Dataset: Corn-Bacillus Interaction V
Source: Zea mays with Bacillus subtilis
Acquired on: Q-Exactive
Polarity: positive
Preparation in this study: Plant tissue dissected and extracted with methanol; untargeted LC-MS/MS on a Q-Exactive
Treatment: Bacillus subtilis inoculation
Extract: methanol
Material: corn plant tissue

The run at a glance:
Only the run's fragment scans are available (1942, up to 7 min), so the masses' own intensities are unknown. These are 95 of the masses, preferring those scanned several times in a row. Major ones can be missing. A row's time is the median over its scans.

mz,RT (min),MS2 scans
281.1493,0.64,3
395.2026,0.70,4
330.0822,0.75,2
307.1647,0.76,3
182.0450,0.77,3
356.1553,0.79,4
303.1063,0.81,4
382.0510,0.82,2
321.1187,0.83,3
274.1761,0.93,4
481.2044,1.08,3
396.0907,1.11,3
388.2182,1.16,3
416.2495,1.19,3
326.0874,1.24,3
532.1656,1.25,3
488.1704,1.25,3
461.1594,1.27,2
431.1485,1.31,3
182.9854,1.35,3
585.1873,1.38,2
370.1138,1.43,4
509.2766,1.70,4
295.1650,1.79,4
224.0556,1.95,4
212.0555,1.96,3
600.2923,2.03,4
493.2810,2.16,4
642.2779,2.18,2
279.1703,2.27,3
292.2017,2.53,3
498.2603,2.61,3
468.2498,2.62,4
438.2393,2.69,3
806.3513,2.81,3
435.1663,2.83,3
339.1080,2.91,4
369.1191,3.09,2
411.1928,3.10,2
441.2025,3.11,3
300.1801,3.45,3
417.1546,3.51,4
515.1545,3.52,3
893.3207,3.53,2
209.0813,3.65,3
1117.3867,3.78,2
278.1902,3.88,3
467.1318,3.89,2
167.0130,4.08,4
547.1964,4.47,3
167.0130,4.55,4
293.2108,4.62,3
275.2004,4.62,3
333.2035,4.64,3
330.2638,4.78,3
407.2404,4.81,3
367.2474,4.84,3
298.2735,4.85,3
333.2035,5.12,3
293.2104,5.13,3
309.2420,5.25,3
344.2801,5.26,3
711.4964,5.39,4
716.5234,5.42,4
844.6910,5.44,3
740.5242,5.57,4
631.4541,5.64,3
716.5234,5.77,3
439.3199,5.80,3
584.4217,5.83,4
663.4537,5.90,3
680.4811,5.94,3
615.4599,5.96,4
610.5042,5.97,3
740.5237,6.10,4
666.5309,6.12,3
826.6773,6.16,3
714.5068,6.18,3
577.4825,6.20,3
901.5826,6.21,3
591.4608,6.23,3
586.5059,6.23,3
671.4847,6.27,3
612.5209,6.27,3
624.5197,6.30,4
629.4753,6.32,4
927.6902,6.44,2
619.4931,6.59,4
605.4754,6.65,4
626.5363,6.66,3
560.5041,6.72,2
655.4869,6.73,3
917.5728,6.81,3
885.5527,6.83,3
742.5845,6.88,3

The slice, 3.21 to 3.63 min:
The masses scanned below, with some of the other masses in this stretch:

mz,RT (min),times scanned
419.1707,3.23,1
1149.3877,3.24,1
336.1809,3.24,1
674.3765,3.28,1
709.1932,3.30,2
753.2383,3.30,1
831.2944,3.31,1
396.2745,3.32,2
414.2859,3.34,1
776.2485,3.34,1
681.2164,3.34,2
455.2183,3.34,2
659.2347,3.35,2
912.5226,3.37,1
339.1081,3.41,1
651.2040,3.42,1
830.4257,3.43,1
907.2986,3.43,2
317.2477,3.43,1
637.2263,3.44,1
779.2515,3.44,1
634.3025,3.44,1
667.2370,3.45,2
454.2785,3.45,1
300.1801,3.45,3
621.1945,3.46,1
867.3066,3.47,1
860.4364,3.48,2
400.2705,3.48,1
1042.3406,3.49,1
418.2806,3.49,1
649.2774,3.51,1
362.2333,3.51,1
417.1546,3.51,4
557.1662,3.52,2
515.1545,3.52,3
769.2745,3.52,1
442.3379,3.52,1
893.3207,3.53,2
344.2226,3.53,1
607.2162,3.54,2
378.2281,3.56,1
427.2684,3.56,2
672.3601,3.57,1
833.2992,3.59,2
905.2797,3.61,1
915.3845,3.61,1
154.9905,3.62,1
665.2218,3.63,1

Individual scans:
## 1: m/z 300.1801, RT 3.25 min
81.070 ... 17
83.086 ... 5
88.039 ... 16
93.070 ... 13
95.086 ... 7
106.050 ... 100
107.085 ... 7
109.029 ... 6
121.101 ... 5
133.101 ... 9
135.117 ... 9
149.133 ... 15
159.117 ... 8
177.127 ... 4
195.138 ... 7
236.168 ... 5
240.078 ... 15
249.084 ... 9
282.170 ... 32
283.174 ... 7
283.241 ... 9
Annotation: Ion formula C15H26NO5+; adduct and structure open. Confidence 1.00.
Assigned peaks: m/z 81.070 C6H9+; m/z 83.086 C6H11+; m/z 88.039 C3H6NO2+; m/z 93.070 C7H9+; m/z 95.086 C7H11+; m/z 106.050 C3H8NO3+ (C12H18O2 lost); m/z 107.085 C8H11+ (C7H15NO5 lost); m/z 109.029 C6H5O2+ (C9H21NO3 lost); m/z 121.101 C9H13+ (C6H13NO5 lost); m/z 133.101 C10H13+ (C5H13NO5 lost); m/z 135.117 C10H15+ (C5H11NO5 lost); m/z 149.133 C11H17+ (C4H9NO5 lost); m/z 159.117 C12H15+; m/z 177.127 C12H17O+ (C3H9NO4 lost); m/z 195.138 C12H19O2+ (C3H7NO3 lost); m/z 282.170 C15H24NO4+ (H2O lost)

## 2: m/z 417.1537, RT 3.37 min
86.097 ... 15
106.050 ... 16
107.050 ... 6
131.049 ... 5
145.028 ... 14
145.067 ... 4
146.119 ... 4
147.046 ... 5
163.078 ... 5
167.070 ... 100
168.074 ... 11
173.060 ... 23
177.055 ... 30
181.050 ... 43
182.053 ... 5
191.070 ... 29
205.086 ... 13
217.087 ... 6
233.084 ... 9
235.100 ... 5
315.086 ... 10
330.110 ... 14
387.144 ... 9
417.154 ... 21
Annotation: By mass alone: 106.050 C3H8NO3+, 86.097 C5H12N+.

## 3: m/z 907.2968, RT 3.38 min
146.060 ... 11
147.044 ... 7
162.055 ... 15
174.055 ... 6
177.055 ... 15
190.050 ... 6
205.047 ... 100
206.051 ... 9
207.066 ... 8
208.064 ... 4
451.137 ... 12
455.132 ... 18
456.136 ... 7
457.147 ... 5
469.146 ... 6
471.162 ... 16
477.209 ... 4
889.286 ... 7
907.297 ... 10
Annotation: Best ion formula, uncertain: C44H52NaO19+. Confidence 0.51.
Assigned peaks: m/z 147.044 C9H7O2+; m/z 177.055 C10H9O3+; m/z 205.047 C9H10NaO4+; m/z 207.066 C11H11O4+; m/z 457.147 C22H26NaO9+; m/z 889.286 C44H50NaO18+ (H2O lost); m/z 907.297 precursor

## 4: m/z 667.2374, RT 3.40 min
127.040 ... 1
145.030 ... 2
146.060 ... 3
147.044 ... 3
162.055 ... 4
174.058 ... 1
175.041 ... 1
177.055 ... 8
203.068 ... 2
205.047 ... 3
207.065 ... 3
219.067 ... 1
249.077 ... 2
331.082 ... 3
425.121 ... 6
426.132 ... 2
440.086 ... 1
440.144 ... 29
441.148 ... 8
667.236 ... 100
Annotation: Tentatively COc1cc(C(O)C(CO)Oc2c(OC)cc(C3OCC4C(c5cc(OC)c(O)c(OC)c5)OCC34)cc2OC)cc(OC)c1O or a related isomer (C33H40O13, [M+Na]+). Confidence 0.51. Class: Furanoid lignans.
Candidates for C33H40O13 [M+Na]+, with the chance of each: COc1cc(C(O)C(CO)Oc2c(OC)cc(C3OCC4C(c5cc(OC)c(O)c(OC)c5)OCC34)cc2OC)cc(OC)c1O (0.11); COc1cc(C2OCC3C(c4cc(OC)c(OC(CO)C(O)c5ccc(OC)c(O)c5OC)c(OC)c4)OCC23)cc(OC)c1O (0.03); other (0.86)
Assigned peaks: m/z 147.044 C9H7O2+; m/z 177.055 C10H9O3+; m/z 203.068 C10H12NaO3+; m/z 205.047 C9H10NaO4+; m/z 207.065 C11H11O4+; m/z 219.067 C12H11O4+; m/z 249.077 C13H13O5+; m/z 331.082 C17H15O7+; m/z 425.121 C21H22NaO8+; m/z 667.236 precursor

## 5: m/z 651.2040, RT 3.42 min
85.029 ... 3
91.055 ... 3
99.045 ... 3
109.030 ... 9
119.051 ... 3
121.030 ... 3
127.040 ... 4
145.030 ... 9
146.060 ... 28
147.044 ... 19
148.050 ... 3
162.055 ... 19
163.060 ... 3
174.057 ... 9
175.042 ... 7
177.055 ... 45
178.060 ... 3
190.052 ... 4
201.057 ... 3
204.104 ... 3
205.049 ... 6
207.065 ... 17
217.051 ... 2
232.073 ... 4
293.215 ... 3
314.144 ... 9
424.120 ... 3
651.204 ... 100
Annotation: By mass alone: 99.045 C5H7O2+, 91.055 C7H7+, 85.029 C4H5O2+.

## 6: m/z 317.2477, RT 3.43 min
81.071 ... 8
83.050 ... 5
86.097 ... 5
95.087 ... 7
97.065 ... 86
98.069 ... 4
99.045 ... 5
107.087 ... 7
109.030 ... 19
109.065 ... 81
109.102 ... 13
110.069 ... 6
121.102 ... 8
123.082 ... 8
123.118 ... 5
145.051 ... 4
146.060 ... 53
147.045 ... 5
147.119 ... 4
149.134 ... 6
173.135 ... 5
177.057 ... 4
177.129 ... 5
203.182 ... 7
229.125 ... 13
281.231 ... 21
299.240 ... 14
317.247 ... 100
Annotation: Likely formula C21H32O2 ([M+H]+, ion C21H33O2+). Confidence 0.97.
Candidates for C21H32O2 [M+H]+, with the chance of each: 20-hydroxypregn-4-en-3-one, CC(O)C1CCC2C3CCC4=CC(=O)CCC4(C)C3CCC12C (0.05); Calusterone, CC1CC2=CC(=O)CCC2(C)C2CCC3(C)C(CCC3(C)O)C12 (0.05); other (0.90)
Assigned peaks: m/z 81.071 C6H9+; m/z 83.050 C5H7O+; m/z 95.087 C7H11+; m/z 97.065 C6H9O+; m/z 99.045 C5H7O2+; m/z 107.087 C8H11+; m/z 109.065 C7H9O+; m/z 109.102 C8H13+; m/z 121.102 C9H13+ (C12H20O2 lost); m/z 147.045 C9H7O2+ (C12H26 lost); m/z 317.247 precursor

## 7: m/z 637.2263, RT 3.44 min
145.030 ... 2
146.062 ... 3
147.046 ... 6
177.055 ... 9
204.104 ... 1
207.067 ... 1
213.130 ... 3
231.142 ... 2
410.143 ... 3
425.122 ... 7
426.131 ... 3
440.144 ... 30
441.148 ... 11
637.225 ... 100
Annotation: Likely formula C32H38O12 ([M+Na]+, ion C32H38NaO12+). Confidence 0.88.
Candidates for C32H38O12 [M+Na]+, with the chance of each: buddlenol C, COc1cc(C(O)C(CO)Oc2c(OC)cc(C3OCC4C(c5cc(OC)c(O)c(OC)c5)OCC34)cc2OC)ccc1O (0.44); COc1cc(C(O)C(OC)Oc2c(OC)cc(C3OCC4C(c5cc(OC)c(O)c(OC)c5)OCC34)cc2OC)ccc1O (0.04); COc1cc(C(O)C(CO)Oc2c(OC)cc(C3OC(c4cc(OC)c(O)c(OC)c4)C4COCC34)cc2OC)ccc1O (0.04); COc1cc(C2OCC3C(c4cc(OC)c(OC(CO)C(O)c5cccc(O)c5OC)c(OC)c4)OCC23)cc(OC)c1O (0.04); COc1ccc(C(O)C(CO)Oc2c(OC)cc(C3OCC4C(c5cc(OC)c(O)c(OC)c5)OCC34)cc2OC)cc1O (0.03); other (0.41)
Assigned peaks: m/z 177.055 C10H9O3+; m/z 637.225 precursor

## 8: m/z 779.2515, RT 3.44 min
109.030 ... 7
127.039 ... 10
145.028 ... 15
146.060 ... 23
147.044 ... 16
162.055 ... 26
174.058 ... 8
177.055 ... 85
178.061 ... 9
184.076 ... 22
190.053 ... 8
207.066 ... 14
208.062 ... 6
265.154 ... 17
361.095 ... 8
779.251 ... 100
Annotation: Best ion formula, uncertain: C38H44NaO16+. This ion alone may not settle the call. Confidence 0.77.
Assigned peaks: m/z 127.039 C6H7O3+; m/z 145.028 C9H5O2+; m/z 147.044 C9H7O2+; m/z 177.055 C10H9O3+; m/z 207.066 C11H11O4+; m/z 779.251 precursor

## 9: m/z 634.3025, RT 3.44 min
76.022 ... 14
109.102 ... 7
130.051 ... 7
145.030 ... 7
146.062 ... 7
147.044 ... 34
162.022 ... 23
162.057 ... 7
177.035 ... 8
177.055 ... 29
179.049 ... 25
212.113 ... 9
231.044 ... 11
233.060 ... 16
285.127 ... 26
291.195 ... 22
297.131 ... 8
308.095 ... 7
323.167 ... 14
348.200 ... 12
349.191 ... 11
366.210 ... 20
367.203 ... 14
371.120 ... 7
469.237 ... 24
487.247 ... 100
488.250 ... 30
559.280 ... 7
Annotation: Likely formula C28H47N3O11S ([M+H]+, ion C28H48N3O11S+). Confidence 0.75.
Candidates for C28H47N3O11S [M+H]+, with the chance of each: CCCCCC(O)C=CC1C(SCC(NC(=O)CCC(N)C(=O)O)C(=O)NCC(=O)O)CC(O)C1CC(O)CCC(=O)O (in silico) (0.15); other (0.85)
Assigned peaks: m/z 76.022 C2H6NS+; m/z 147.044 C9H7O2+; m/z 162.022 C5H8NO3S+; m/z 177.055 C10H9O3+; m/z 212.113 C7H18NO6+; m/z 291.195 C18H27O3+; m/z 323.167 C18H27O3S+; m/z 348.200 C20H30NO2S+; m/z 469.237 C23H37N2O6S+ (C5H11NO5 lost); m/z 487.247 C23H39N2O7S+ (C5H9NO4 lost)

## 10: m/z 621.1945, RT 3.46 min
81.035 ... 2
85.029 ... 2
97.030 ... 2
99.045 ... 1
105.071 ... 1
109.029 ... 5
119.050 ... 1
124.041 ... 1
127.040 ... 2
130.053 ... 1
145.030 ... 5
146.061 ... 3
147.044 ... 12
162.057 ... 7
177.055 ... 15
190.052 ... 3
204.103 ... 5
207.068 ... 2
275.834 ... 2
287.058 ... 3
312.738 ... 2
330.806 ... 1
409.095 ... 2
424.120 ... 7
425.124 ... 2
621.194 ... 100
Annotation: Best ion formula, uncertain: C31H34NaO12+. This scan alone may not settle the call.

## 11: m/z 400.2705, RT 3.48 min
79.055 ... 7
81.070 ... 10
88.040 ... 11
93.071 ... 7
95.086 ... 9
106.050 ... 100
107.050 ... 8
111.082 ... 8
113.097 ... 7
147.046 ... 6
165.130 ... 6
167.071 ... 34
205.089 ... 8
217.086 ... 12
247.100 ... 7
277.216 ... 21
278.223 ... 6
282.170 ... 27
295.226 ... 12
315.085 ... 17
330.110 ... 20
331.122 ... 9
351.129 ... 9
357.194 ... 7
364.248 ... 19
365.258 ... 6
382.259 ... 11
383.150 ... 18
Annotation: Likely formula C21H37NO6 ([M+H]+, ion C21H38NO6+). Confidence 0.73.
Assigned peaks: m/z 79.055 C6H7+; m/z 81.070 C6H9+; m/z 88.040 C3H6NO2+; m/z 93.071 C7H9+; m/z 95.086 C7H11+; m/z 106.050 C3H8NO3+; m/z 107.050 C7H7O+; m/z 167.071 C9H11O3+; m/z 217.086 C13H13O3+; m/z 277.216 C18H29O2+ (C3H9NO4 lost); m/z 282.170 C15H24NO4+ (C6H14O2 lost); m/z 295.226 C18H31O3+ (C3H7NO3 lost); m/z 364.248 C21H34NO4+ (2 H2O lost); m/z 382.259 C21H36NO5+ (H2O lost)

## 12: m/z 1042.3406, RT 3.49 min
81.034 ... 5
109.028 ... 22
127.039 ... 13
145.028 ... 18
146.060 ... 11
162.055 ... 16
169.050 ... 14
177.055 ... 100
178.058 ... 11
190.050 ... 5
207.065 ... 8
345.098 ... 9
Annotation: Best ion formula, uncertain: C46H60NO26+. Confidence 0.61.
Assigned peaks: m/z 81.034 C5H5O+; m/z 109.028 C6H5O2+; m/z 127.039 C6H7O3+; m/z 145.028 C9H5O2+; m/z 162.055 C9H8NO2+; m/z 169.050 C8H9O4+; m/z 177.055 C10H9O3+; m/z 190.050 C10H8NO3+; m/z 207.065 C11H11O4+; m/z 345.098 C18H17O7+

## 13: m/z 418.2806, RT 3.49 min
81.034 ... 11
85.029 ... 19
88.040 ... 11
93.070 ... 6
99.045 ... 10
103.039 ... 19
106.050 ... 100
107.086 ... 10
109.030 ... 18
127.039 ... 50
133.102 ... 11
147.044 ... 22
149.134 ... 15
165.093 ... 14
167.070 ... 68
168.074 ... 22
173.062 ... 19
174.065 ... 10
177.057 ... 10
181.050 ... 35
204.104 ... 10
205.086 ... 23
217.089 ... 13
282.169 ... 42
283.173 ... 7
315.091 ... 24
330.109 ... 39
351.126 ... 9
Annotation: Best ion formula, uncertain: C21H40NO7+. Confidence 0.59.
Assigned peaks: m/z 81.034 C5H5O+; m/z 85.029 C4H5O2+; m/z 88.040 C3H6NO2+; m/z 93.070 C7H9+; m/z 99.045 C5H7O2+; m/z 103.039 C4H7O3+; m/z 106.050 C3H8NO3+; m/z 107.086 C8H11+; m/z 127.039 C6H7O3+; m/z 147.044 C9H7O2+; m/z 167.070 C9H11O3+; m/z 181.050 C9H9O4+; m/z 205.086 C12H13O3+

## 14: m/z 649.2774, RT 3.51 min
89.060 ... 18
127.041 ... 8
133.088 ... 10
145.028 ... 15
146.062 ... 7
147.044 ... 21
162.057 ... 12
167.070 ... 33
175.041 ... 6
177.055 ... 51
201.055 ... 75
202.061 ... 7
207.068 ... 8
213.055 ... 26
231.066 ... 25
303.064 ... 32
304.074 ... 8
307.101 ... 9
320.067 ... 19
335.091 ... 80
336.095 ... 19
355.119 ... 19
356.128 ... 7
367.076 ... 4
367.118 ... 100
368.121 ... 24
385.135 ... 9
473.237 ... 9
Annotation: Likely formula C35H40N2O10 ([M+H]+, ion C35H41N2O10+). Confidence 0.84.
Candidates for C35H40N2O10 [M+H]+, with the chance of each: COc1cc(C=CC(=O)NCCCCNC(=O)C=Cc2cc(OC)c3c(c2)C(CO)C(c2cc(OC)c(O)c(OC)c2)O3)ccc1O (in silico) (0.10); other (0.90)
Assigned peaks: m/z 145.028 C9H5O2+; m/z 147.044 C9H7O2+; m/z 167.070 C9H11O3+; m/z 177.055 C10H9O3+; m/z 201.055 C12H9O3+; m/z 213.055 C13H9O3+; m/z 231.066 C13H11O4+; m/z 303.064 C19H11O4+; m/z 307.101 C12H19O9+; m/z 320.067 C19H12O5+•; m/z 335.091 C20H15O5+; m/z 355.119 C20H19O6+; m/z 356.128 C23H18NO3+; m/z 367.076 C15H15N2O9+; m/z 367.118 C21H19O6+

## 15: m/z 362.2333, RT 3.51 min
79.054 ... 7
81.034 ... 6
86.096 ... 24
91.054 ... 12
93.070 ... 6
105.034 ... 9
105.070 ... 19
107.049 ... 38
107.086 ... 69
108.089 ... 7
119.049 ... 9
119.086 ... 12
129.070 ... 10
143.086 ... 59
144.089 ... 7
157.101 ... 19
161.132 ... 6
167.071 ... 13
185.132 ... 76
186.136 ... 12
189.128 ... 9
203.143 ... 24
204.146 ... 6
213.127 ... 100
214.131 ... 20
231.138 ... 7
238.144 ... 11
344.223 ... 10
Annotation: Ion formula C21H32NO4+; adduct and structure open. Confidence 0.96.
Assigned peaks: m/z 79.054 C6H7+; m/z 81.034 C5H5O+; m/z 86.096 C5H12N+; m/z 91.054 C7H7+; m/z 93.070 C7H9+; m/z 105.034 C7H5O+; m/z 105.070 C8H9+; m/z 107.049 C7H7O+; m/z 107.086 C8H11+; m/z 119.049 C8H7O+; m/z 119.086 C9H11+; m/z 129.070 C10H9+; m/z 143.086 C11H11+; m/z 157.101 C12H13+; m/z 161.132 C12H17+; m/z 167.071 C9H11O3+ (C12H21NO lost); m/z 185.132 C14H17+ (C7H15NO4 lost); m/z 189.128 C13H17O+ (C8H15NO3 lost); m/z 203.143 C14H19O+ (C7H13NO3 lost); m/z 213.127 C15H17O+ (C6H15NO3 lost); m/z 231.138 C15H19O2+ (C6H13NO2 lost); m/z 238.144 C13H20NO3+ (C8H12O lost); m/z 344.223 C21H30NO3+ (H2O lost)

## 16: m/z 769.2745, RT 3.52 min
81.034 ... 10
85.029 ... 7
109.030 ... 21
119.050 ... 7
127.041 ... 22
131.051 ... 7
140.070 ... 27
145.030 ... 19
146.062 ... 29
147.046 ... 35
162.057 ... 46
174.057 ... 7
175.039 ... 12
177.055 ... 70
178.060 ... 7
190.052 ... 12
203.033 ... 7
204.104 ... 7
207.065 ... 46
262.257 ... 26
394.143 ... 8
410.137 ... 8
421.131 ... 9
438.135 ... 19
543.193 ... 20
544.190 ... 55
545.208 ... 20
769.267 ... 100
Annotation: By mass alone: 85.029 C4H5O2+, 81.034 C5H5O+.

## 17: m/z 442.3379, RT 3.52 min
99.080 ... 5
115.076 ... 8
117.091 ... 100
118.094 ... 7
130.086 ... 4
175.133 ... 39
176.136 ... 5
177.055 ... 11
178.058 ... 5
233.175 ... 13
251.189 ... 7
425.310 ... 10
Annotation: [M+NH4]+ of C21H44O8, probably PPG (7), CC(O)COC(C)COC(C)COC(C)COC(C)COC(C)COC(C)CO. Confidence 0.75.
Candidates for C21H44O8 [M+NH4]+, with the chance of each: PPG (7), CC(O)COC(C)COC(C)COC(C)COC(C)COC(C)COC(C)CO (0.75); CC(O)COCC(C)OCC(C)OCC(C)OCC(C)OCC(C)OCC(C)O (0.04); other (0.21)
Assigned peaks: m/z 99.080 C6H11O+; m/z 115.076 C6H11O2+; m/z 117.091 C6H13O2+; m/z 175.133 C9H19O3+; m/z 233.175 C12H25O4+; m/z 425.310 C21H45O8+ (NH3 lost)

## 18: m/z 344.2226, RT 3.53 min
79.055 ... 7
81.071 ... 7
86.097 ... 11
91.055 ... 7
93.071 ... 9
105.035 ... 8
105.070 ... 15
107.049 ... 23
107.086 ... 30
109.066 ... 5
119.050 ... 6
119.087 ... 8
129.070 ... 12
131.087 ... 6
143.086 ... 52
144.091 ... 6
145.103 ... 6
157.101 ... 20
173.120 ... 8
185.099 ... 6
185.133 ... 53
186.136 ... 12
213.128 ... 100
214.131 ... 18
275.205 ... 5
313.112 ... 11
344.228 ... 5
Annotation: Ion formula C21H30NO3+; adduct and structure open. Confidence 0.93.
Assigned peaks: m/z 79.055 C6H7+; m/z 81.071 C6H9+; m/z 86.097 C5H12N+; m/z 91.055 C7H7+; m/z 93.071 C7H9+; m/z 105.070 C8H9+; m/z 107.049 C7H7O+; m/z 107.086 C8H11+; m/z 109.066 C7H9O+; m/z 129.070 C10H9+; m/z 143.086 C11H11+; m/z 157.101 C12H13+ (C9H17NO3 lost); m/z 185.133 C14H17+ (C7H13NO3 lost); m/z 213.128 C15H17O+ (C6H13NO2 lost)

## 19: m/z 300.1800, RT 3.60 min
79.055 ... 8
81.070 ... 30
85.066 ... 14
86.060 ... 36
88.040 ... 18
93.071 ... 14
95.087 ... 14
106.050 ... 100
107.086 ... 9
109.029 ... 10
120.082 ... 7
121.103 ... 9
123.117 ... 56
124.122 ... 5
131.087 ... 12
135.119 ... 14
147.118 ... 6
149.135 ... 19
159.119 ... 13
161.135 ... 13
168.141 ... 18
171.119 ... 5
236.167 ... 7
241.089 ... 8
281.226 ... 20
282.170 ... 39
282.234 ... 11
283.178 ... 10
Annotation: Ion formula C15H26NO5+; adduct and structure open. Confidence 1.00.
Assigned peaks: m/z 79.055 C6H7+; m/z 81.070 C6H9+; m/z 85.066 C5H9O+; m/z 86.060 C4H8NO+; m/z 88.040 C3H6NO2+; m/z 93.071 C7H9+; m/z 95.087 C7H11+; m/z 106.050 C3H8NO3+ (C12H18O2 lost); m/z 107.086 C8H11+ (C7H15NO5 lost); m/z 120.082 C8H10N+ (C7H16O5 lost); m/z 123.117 C9H15+ (C6H11NO5 lost); m/z 282.170 C15H24NO4+ (H2O lost); m/z 283.178 C15H25NO4+•

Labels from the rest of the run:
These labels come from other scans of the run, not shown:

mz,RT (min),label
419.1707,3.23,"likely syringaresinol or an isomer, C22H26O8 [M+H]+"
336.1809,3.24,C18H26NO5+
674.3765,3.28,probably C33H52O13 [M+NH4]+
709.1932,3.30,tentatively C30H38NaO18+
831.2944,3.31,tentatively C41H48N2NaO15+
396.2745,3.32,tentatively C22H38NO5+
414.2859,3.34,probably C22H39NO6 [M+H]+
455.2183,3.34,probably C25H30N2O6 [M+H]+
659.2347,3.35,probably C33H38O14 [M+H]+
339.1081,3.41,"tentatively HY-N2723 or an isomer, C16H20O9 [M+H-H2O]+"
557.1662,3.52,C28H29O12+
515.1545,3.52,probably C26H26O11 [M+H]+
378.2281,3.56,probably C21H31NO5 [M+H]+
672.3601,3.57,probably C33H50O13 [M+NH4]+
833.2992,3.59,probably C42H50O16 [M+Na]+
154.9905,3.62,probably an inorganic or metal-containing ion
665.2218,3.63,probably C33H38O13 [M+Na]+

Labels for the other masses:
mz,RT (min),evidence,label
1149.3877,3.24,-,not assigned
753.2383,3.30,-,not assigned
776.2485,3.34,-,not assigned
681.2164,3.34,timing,probably [M+Na]+ of the molecule that gives 659.2347 (C33H38O14)
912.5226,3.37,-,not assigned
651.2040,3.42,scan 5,not assigned
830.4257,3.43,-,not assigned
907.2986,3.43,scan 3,tentatively C44H52NaO19+
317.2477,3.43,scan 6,probably C21H32O2 [M+H]+
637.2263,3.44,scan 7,probably C32H38O12 [M+Na]+
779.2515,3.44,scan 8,tentatively C38H44NaO16+
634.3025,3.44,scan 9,probably C28H47N3O11S [M+H]+
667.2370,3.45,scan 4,"tentatively COc1cc(C(O)C(CO)Oc2c(OC)cc(C3OCC4C(c5cc(OC)c(O)c(OC)c5)OCC34)cc2OC)cc(OC)c1O or an isomer, C33H40O13 [M+Na]+"
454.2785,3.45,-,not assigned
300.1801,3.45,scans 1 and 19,C15H26NO5+
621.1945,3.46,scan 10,tentatively C31H34NaO12+
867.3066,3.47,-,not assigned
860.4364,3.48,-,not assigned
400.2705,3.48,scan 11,probably C21H37NO6 [M+H]+
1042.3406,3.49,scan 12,tentatively C46H60NO26+
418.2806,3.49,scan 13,tentatively C21H40NO7+
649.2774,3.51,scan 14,probably C35H40N2O10 [M+H]+
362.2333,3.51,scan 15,C21H32NO4+
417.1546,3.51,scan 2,not assigned
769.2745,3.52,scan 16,not assigned
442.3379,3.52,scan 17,"likely PPG (7), C21H44O8 [M+NH4]+, usually a lab contaminant"
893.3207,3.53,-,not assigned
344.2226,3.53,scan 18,C21H30NO3+
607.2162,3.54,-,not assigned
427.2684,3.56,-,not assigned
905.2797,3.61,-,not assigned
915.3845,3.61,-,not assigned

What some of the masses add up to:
- At 3.35 min, 2 masses probably come from one molecule, C33H38O14: 659.2347 [M+H]+ and 681.2164 [M+Na]+.